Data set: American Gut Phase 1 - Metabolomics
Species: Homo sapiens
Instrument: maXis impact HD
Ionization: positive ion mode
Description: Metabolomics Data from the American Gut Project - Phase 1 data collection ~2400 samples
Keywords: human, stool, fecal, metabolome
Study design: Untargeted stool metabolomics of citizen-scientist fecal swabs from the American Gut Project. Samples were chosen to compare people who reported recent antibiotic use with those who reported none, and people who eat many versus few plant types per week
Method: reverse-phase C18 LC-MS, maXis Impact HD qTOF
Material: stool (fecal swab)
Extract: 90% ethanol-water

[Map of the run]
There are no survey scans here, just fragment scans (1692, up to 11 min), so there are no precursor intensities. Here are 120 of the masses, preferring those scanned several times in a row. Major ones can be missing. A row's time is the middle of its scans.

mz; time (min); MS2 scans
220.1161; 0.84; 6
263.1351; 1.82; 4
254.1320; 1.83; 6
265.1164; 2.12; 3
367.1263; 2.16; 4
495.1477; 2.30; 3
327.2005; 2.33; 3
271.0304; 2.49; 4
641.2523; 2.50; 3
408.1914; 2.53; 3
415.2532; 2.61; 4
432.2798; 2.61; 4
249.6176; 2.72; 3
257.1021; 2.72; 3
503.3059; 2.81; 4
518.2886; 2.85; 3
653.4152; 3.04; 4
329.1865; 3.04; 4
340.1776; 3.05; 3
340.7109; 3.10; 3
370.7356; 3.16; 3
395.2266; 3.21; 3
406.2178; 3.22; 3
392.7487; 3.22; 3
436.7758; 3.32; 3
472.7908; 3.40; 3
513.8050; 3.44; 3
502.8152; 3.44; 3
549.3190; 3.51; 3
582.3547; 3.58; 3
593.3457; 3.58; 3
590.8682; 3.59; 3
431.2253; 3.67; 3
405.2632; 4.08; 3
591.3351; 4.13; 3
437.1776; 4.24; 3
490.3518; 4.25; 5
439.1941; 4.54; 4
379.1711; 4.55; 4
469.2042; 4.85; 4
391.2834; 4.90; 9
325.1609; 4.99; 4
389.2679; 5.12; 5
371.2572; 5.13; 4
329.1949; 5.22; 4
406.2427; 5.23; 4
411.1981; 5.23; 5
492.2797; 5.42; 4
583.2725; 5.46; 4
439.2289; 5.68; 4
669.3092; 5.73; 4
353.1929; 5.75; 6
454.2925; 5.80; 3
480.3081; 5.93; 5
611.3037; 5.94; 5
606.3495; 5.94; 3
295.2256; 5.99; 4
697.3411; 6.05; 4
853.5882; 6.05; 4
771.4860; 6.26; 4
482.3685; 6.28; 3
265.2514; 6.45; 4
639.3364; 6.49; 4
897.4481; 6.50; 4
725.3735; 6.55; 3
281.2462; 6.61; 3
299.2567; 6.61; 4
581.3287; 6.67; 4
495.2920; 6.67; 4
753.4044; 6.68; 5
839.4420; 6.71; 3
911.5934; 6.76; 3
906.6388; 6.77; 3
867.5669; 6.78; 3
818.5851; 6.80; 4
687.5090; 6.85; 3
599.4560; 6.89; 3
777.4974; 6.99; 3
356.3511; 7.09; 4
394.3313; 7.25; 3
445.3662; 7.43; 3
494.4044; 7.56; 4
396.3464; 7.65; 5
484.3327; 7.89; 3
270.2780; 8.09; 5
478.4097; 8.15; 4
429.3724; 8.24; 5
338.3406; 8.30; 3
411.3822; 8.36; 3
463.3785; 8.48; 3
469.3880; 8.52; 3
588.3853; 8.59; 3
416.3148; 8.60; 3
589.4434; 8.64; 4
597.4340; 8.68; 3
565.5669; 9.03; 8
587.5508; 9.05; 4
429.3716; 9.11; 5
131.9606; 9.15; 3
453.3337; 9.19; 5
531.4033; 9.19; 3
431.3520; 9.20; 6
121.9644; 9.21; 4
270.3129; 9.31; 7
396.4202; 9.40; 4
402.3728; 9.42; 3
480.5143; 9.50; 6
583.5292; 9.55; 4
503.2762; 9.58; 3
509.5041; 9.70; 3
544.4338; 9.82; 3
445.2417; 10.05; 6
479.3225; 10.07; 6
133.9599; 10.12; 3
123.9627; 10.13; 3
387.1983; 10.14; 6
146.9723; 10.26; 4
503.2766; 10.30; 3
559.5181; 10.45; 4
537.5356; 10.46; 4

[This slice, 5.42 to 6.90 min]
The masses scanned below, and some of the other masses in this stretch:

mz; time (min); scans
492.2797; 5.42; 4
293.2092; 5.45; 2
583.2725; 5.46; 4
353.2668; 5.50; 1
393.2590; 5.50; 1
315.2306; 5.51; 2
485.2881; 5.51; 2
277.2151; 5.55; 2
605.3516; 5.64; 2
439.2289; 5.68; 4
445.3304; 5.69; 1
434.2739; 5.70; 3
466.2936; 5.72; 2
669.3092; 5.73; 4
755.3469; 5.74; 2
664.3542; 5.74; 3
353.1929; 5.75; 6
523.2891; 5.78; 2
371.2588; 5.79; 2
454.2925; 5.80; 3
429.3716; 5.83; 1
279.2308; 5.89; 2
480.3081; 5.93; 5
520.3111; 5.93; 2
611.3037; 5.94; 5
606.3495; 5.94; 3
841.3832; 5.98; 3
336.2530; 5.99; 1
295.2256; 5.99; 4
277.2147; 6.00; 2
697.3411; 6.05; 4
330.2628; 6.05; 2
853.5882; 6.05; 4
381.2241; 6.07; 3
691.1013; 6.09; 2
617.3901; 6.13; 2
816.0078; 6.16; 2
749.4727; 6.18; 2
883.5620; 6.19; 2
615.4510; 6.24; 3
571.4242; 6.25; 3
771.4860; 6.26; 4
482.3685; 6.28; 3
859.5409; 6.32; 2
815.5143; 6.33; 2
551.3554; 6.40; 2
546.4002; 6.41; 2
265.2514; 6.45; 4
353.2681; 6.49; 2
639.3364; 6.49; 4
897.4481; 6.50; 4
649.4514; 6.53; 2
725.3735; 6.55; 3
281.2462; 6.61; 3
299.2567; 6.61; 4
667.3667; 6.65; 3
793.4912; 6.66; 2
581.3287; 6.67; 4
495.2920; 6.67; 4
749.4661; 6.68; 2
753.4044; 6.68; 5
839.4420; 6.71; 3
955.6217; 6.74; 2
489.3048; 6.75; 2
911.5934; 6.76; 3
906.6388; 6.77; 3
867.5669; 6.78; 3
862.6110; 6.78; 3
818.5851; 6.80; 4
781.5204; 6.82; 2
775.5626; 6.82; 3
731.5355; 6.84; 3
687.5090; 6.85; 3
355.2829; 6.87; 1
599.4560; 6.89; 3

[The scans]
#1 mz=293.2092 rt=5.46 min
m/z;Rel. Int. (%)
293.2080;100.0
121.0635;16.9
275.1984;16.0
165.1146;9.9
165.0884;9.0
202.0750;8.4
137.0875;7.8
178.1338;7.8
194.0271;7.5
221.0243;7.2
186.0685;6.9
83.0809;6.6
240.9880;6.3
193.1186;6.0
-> Ion formula probably C18H29O3+. A better scan would help confirm this.

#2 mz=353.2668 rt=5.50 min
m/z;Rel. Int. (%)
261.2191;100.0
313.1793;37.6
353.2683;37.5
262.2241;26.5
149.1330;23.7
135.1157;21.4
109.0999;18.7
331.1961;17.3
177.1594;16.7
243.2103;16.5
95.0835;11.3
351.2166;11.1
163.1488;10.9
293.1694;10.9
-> A weak lead: MG 18:3, C21H36O4, [M+H]+.
Peak assignments:
- m/z 353.2683 C21H37O4+ precursor
- m/z 261.2191 C18H29O+ loss of C3H8O3
- m/z 243.2103 C18H27+
- m/z 135.1157 C10H15+
- m/z 109.0999 C8H13+
- m/z 95.0835 C7H11+

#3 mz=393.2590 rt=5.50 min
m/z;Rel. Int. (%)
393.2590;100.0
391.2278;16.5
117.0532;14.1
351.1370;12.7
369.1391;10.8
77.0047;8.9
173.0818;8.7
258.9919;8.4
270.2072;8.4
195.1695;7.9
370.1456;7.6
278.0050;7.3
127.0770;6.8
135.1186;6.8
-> Ion formula probably C21H38NaO5+. Another ion of the same compound would help confirm this.

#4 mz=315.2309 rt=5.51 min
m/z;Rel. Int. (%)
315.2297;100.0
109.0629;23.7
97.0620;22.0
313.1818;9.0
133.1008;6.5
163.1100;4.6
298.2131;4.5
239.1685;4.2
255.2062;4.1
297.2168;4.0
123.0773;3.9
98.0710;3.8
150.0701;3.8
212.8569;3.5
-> The ion is C21H31O2+.

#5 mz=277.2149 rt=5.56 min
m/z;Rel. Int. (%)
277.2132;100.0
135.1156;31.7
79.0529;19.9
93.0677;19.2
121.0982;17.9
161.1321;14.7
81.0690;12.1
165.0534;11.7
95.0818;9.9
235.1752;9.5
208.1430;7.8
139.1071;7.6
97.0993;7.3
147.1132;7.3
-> The ion is C18H29O2+.

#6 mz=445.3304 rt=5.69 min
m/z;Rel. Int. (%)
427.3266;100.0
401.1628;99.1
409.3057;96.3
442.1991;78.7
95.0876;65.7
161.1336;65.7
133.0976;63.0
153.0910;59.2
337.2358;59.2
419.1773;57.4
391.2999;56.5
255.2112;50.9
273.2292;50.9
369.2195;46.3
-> Neutral losses: 2 H2O to 409.3057.

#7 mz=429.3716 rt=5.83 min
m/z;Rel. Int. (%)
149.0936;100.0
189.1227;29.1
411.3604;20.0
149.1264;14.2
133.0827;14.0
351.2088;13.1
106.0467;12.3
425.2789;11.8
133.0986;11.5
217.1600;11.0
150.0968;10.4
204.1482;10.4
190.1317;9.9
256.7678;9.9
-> The ion is C29H49O2+.
Peak assignments:
- m/z 411.3604 C29H47O+ loss of H2O
- m/z 204.1482 C14H20O+•
- m/z 149.0936 C10H13O+

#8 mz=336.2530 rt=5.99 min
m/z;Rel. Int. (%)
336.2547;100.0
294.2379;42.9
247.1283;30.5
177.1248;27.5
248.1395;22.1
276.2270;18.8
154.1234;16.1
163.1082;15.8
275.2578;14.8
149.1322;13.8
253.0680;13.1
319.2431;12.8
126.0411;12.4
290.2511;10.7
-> Small ions: 149.1322 C11H17+.

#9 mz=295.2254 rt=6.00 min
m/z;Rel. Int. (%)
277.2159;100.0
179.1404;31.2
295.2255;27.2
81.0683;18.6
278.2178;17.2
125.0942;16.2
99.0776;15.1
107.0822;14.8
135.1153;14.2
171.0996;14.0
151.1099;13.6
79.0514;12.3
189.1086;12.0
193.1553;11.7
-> The ion is C18H31O3+.
Peak assignments:
- m/z 295.2255 C18H31O3+ precursor
- m/z 277.2159 C18H29O2+ loss of H2O
- m/z 179.1404 C12H19O+
- m/z 171.0996 C9H15O3+
- m/z 151.1099 C10H15O+
- m/z 135.1153 C10H15+
- m/z 125.0942 C8H13O+
- m/z 81.0683 C6H9+

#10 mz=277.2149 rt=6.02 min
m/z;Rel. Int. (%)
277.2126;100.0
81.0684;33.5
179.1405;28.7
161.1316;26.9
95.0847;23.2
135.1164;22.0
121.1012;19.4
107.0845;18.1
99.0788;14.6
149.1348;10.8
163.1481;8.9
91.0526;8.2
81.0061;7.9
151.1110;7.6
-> The ion is C18H29O2+.
Peak assignments:
- m/z 277.2126 C18H29O2+ precursor
- m/z 179.1405 C12H19O+ loss of C6H10O
- m/z 161.1316 C12H17+
- m/z 151.1110 C10H15O+
- m/z 135.1164 C10H15+
- m/z 121.1012 C9H13+
- m/z 107.0845 C8H11+
- m/z 99.0788 C6H11O+
- m/z 95.0847 C7H11+
- m/z 91.0526 C7H7+
- m/z 81.0684 C6H9+

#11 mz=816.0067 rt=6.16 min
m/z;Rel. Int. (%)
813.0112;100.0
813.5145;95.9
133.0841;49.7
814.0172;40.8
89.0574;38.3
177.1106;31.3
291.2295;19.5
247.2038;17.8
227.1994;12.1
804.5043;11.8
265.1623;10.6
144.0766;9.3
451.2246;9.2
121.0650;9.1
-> Small ions: 121.0650 C8H9O+.

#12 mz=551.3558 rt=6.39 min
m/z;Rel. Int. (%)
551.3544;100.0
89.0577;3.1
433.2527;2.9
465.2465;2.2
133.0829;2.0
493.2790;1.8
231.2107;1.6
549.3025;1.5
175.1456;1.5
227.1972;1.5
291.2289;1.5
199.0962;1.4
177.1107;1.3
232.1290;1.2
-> Ion formula probably C31H51O8+. A better scan would help confirm this.
Peak assignments:
- m/z 551.3544 C31H51O8+ precursor
- m/z 493.2790 C27H41O8+ loss of C4H10
- m/z 465.2465 C25H37O8+ loss of C6H14
- m/z 433.2527 C25H37O6+
- m/z 291.2289 C19H31O2+
- m/z 227.1972 C14H27O2+
- m/z 199.0962 C10H15O4+
- m/z 175.1456 C13H19+

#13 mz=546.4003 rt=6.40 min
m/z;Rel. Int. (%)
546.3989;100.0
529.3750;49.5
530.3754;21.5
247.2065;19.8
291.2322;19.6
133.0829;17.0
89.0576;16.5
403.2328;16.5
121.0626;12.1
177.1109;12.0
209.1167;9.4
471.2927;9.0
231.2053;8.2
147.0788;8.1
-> The ion is C29H56NO8+. A better scan would help confirm this.

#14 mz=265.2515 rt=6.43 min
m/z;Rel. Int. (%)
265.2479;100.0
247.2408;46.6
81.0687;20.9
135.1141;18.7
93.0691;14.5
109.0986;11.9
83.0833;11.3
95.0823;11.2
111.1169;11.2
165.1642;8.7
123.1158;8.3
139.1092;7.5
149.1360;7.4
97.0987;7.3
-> Neutral losses: H2O to 247.2408. Small ions: 123.1158 C9H15+, 111.1169 C8H15+, 93.0691 C7H9+, 81.0687 C6H9+.

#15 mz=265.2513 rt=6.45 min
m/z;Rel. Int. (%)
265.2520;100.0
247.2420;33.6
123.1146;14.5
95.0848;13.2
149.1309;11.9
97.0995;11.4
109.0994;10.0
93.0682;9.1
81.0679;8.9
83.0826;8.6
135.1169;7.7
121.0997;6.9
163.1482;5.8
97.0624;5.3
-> The ion is C18H33O+.
Peak assignments:
- m/z 265.2520 C18H33O+ precursor
- m/z 149.1309 C11H17+
- m/z 123.1146 C9H15+
- m/z 121.0997 C9H13+
- m/z 109.0994 C8H13+
- m/z 97.0995 C7H13+
- m/z 95.0848 C7H11+
- m/z 93.0682 C7H9+
- m/z 81.0679 C6H9+

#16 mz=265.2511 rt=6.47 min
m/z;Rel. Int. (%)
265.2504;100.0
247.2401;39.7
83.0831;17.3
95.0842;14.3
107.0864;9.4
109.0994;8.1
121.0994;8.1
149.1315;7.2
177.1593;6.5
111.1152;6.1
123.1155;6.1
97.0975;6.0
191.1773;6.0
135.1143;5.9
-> The ion is C18H33O+. Likely class: Fatty Acyls.
Peak assignments:
- m/z 265.2504 C18H33O+ precursor
- m/z 247.2401 C18H31+ loss of H2O
- m/z 191.1773 C14H23+ loss of C4H10O
- m/z 149.1315 C11H17+
- m/z 123.1155 C9H15+
- m/z 121.0994 C9H13+
- m/z 111.1152 C8H15+
- m/z 109.0994 C8H13+
- m/z 95.0842 C7H11+

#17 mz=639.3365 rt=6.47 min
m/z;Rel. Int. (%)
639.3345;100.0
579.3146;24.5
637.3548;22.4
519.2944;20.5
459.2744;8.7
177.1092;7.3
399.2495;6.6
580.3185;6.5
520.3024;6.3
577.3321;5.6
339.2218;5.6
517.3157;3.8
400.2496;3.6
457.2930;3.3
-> Ion formula probably C31H52NaO12+. A better scan would help confirm this.
Peak assignments:
- m/z 639.3345 C31H52NaO12+ precursor
- m/z 579.3146 C31H47O10+
- m/z 577.3321 C30H50NaO9+ loss of CH2O3
- m/z 520.3024 C29H44O8+•
- m/z 519.2944 C29H43O8+
- m/z 517.3157 C23H49O12+
- m/z 459.2744 C20H43O11+
- m/z 457.2930 C28H41O5+
- m/z 399.2495 C23H36NaO4+
- m/z 177.1092 C8H17O4+

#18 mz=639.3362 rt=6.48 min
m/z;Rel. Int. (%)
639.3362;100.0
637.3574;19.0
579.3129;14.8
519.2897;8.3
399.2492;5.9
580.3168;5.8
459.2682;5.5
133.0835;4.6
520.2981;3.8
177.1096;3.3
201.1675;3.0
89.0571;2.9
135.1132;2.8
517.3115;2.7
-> Neutral losses: C2H4O2 to 579.3129, C6H12O6 to 459.2682.

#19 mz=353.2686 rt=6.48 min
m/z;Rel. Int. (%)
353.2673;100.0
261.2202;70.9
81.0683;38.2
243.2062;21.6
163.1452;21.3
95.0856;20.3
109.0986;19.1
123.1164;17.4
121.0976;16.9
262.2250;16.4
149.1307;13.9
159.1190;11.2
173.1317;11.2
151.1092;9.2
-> A weak lead: MG 18:3, C21H36O4, [M+H]+.

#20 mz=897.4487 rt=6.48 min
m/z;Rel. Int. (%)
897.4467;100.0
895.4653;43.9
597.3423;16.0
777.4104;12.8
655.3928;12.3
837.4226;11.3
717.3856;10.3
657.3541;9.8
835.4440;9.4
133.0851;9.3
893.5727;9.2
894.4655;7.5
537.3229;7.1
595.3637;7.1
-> Neutral losses: C2H4O2 to 837.4226, C6H12O6 to 717.3856.

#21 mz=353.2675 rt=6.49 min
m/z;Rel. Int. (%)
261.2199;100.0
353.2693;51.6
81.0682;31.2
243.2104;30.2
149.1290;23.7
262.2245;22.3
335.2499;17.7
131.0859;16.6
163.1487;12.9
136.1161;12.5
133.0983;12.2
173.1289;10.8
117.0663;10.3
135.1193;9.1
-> No annotation.

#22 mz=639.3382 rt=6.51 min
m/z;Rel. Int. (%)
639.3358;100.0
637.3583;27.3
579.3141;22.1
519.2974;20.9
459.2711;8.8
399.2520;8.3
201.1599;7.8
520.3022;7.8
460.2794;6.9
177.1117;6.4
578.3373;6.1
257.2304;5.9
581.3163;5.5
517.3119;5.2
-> Neutral losses: C2H4O2 to 579.3141, C6H12O6 to 459.2711.

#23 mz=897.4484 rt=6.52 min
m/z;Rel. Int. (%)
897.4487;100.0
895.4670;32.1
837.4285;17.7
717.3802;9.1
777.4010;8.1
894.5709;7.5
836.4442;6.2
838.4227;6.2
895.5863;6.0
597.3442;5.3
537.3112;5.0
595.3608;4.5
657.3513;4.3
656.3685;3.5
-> Neutral losses: C6H12O6 to 717.3802.

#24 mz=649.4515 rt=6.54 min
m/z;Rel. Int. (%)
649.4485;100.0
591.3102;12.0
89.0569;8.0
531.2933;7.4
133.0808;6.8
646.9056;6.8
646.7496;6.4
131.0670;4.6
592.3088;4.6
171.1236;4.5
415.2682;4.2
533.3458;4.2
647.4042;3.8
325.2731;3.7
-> Ion formula probably C32H66NaO11+. A better scan would help confirm this.

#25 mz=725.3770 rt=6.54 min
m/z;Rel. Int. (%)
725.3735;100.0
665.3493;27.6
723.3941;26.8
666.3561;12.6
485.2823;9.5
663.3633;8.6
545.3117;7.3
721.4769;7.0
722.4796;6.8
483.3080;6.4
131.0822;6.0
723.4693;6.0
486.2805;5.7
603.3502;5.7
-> Neutral losses: C2H4O2 to 665.3493, C6H12O6 to 545.3117.

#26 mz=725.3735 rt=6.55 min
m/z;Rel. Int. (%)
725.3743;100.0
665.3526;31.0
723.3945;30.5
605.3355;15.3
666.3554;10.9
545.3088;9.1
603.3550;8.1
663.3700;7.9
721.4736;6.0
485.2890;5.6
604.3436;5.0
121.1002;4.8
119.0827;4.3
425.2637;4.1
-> Neutral losses: C6H12O6 to 545.3088. Small ions: 121.1002 C9H13+.

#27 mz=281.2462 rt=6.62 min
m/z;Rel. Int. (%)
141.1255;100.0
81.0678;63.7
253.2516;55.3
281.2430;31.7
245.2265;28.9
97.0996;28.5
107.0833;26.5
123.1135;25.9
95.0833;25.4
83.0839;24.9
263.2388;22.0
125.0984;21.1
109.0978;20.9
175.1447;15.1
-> The ion is C18H33O2+. A better scan would help confirm this.

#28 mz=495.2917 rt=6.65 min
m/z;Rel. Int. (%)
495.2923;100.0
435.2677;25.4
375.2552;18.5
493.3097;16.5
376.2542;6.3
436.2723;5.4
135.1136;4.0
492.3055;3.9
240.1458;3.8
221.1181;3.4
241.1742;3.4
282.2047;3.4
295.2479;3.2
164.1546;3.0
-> Ion formula probably C25H44NaO8+.

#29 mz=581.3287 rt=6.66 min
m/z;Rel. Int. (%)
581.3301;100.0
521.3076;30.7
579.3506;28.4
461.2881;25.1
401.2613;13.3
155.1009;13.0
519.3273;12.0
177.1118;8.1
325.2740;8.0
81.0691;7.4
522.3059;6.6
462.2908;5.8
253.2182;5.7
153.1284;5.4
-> Ion formula probably C31H49O10+. A better scan would help confirm this.

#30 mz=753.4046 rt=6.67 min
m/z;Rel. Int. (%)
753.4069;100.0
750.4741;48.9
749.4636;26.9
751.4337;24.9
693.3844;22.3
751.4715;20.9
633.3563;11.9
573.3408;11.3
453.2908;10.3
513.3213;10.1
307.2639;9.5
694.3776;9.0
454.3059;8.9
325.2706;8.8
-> Neutral losses: C6H12O6 to 573.3408.

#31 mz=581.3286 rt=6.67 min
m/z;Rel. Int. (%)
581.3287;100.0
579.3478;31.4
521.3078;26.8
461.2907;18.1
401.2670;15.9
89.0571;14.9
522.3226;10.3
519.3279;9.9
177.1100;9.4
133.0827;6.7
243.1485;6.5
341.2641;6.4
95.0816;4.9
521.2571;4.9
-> Ion formula probably C29H50NaO10+. A better scan would help confirm this.

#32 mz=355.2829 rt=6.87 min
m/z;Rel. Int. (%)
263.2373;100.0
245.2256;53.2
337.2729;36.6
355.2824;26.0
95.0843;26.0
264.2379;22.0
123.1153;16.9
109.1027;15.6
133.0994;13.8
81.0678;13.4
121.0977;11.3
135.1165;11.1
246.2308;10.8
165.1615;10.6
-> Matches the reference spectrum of MG 18:2: C21H38O4, ion [M+H]+. Belongs to monoacylglycerol.
Peak assignments:
- m/z 355.2824 C21H39O4+ precursor
- m/z 337.2729 C21H37O3+ loss of H2O
- m/z 245.2256 C18H29+
- m/z 165.1615 C12H21+
- m/z 135.1165 C10H15+
- m/z 133.0994 C10H13+
- m/z 123.1153 C9H15+
- m/z 95.0843 C7H11+

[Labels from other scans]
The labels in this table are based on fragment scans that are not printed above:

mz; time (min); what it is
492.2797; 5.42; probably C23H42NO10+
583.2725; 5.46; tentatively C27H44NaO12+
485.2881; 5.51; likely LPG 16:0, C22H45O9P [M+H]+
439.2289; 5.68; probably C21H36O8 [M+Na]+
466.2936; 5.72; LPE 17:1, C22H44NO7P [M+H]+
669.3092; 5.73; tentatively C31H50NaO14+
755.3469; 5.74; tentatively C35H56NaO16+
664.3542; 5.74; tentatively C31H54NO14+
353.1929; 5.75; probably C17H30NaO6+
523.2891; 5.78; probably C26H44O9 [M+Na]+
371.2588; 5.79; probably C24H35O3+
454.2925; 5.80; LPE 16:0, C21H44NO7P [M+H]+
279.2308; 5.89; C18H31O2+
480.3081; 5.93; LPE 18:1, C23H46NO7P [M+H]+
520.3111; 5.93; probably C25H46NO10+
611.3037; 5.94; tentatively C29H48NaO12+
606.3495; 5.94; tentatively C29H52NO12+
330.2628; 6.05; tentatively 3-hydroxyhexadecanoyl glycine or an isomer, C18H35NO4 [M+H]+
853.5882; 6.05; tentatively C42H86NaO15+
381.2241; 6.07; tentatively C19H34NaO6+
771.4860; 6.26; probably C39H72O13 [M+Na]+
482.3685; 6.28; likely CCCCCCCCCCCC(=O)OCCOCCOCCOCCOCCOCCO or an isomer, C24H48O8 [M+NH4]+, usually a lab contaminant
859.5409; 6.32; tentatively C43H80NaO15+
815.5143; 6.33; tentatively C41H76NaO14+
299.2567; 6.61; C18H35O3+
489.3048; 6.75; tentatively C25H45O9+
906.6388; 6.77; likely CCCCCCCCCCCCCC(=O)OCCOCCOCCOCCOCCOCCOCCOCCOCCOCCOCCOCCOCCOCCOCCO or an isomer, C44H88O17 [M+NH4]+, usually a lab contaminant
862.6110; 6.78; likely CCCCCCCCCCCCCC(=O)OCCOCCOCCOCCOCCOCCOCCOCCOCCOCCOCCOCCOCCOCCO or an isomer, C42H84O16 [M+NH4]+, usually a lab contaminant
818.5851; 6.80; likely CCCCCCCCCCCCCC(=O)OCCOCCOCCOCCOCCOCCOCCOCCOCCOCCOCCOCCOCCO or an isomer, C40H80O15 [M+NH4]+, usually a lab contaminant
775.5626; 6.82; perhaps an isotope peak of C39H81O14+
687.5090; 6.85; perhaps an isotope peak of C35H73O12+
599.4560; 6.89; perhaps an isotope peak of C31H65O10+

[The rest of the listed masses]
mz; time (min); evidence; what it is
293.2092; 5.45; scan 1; tentatively C18H29O3+
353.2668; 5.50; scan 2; tentatively MG 18:3, C21H36O4 [M+H]+
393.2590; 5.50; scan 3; tentatively C21H38NaO5+
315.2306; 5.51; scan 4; probably C21H31O2+
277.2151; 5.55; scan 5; probably C18H29O2+
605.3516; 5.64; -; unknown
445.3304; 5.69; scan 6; unknown
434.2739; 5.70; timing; probably [M+NH4]+ of the molecule that gives 439.2289 (C21H36O8)
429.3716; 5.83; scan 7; C29H49O2+
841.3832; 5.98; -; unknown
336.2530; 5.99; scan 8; unknown
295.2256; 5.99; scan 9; C18H31O3+
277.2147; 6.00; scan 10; C18H29O2+
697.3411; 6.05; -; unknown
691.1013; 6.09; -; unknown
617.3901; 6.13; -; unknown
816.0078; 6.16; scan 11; unknown
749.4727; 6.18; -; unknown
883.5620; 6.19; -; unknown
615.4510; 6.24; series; likely a PEG-type polymer or detergent, in a series with steps of C2H4O
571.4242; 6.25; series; likely a PEG-type polymer or detergent, in a series with steps of C2H4O
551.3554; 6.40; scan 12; tentatively C31H51O8+
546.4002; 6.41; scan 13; probably C29H56NO8+, in a PEG-type series, so probably a contaminant
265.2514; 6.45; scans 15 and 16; C18H33O+
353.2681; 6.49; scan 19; tentatively MG 18:3, C21H36O4 [M+H]+
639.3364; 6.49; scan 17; tentatively C31H52NaO12+
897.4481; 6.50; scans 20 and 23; unknown
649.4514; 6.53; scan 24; tentatively C32H66NaO11+
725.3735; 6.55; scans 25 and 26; unknown
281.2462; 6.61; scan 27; probably C18H33O2+
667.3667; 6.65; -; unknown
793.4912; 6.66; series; likely a PEG-type polymer or detergent, in a series with steps of C2H4O
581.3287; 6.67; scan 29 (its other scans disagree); tentatively C31H49O10+
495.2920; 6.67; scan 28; tentatively C25H44NaO8+
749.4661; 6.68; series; likely a PEG-type polymer or detergent, in a series with steps of C2H4O
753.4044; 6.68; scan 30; unknown
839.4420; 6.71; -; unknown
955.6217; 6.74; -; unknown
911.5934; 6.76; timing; probably [M+Na]+ of the molecule that gives 906.6388 (C44H88O17), usually a lab contaminant
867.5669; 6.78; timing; probably [M+Na]+ of the molecule that gives 862.6110 (C42H84O16), usually a lab contaminant
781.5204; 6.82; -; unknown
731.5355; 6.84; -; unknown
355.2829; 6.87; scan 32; putatively MG 18:2, C21H38O4 [M+H]+

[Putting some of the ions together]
- At 5.68 min, 2 masses probably come from one molecule, C21H36O8: 439.2289 [M+Na]+ and 434.2739 [M+NH4]+.
- At 6.77 min, 2 masses probably come from one molecule, likely CCCCCCCCCCCCCC(=O)OCCOCCOCCOCCOCCOCCOCCOCCOCCOCCOCCOCCOCCOCCOCCO or an isomer (C44H88O17), usually a lab contaminant: 906.6388 [M+NH4]+ and 911.5934 [M+Na]+.
- At 6.78 min, 2 masses probably come from one molecule, likely CCCCCCCCCCCCCC(=O)OCCOCCOCCOCCOCCOCCOCCOCCOCCOCCOCCOCCOCCOCCO or an isomer (C42H84O16), usually a lab contaminant: 862.6110 [M+NH4]+ and 867.5669 [M+Na]+.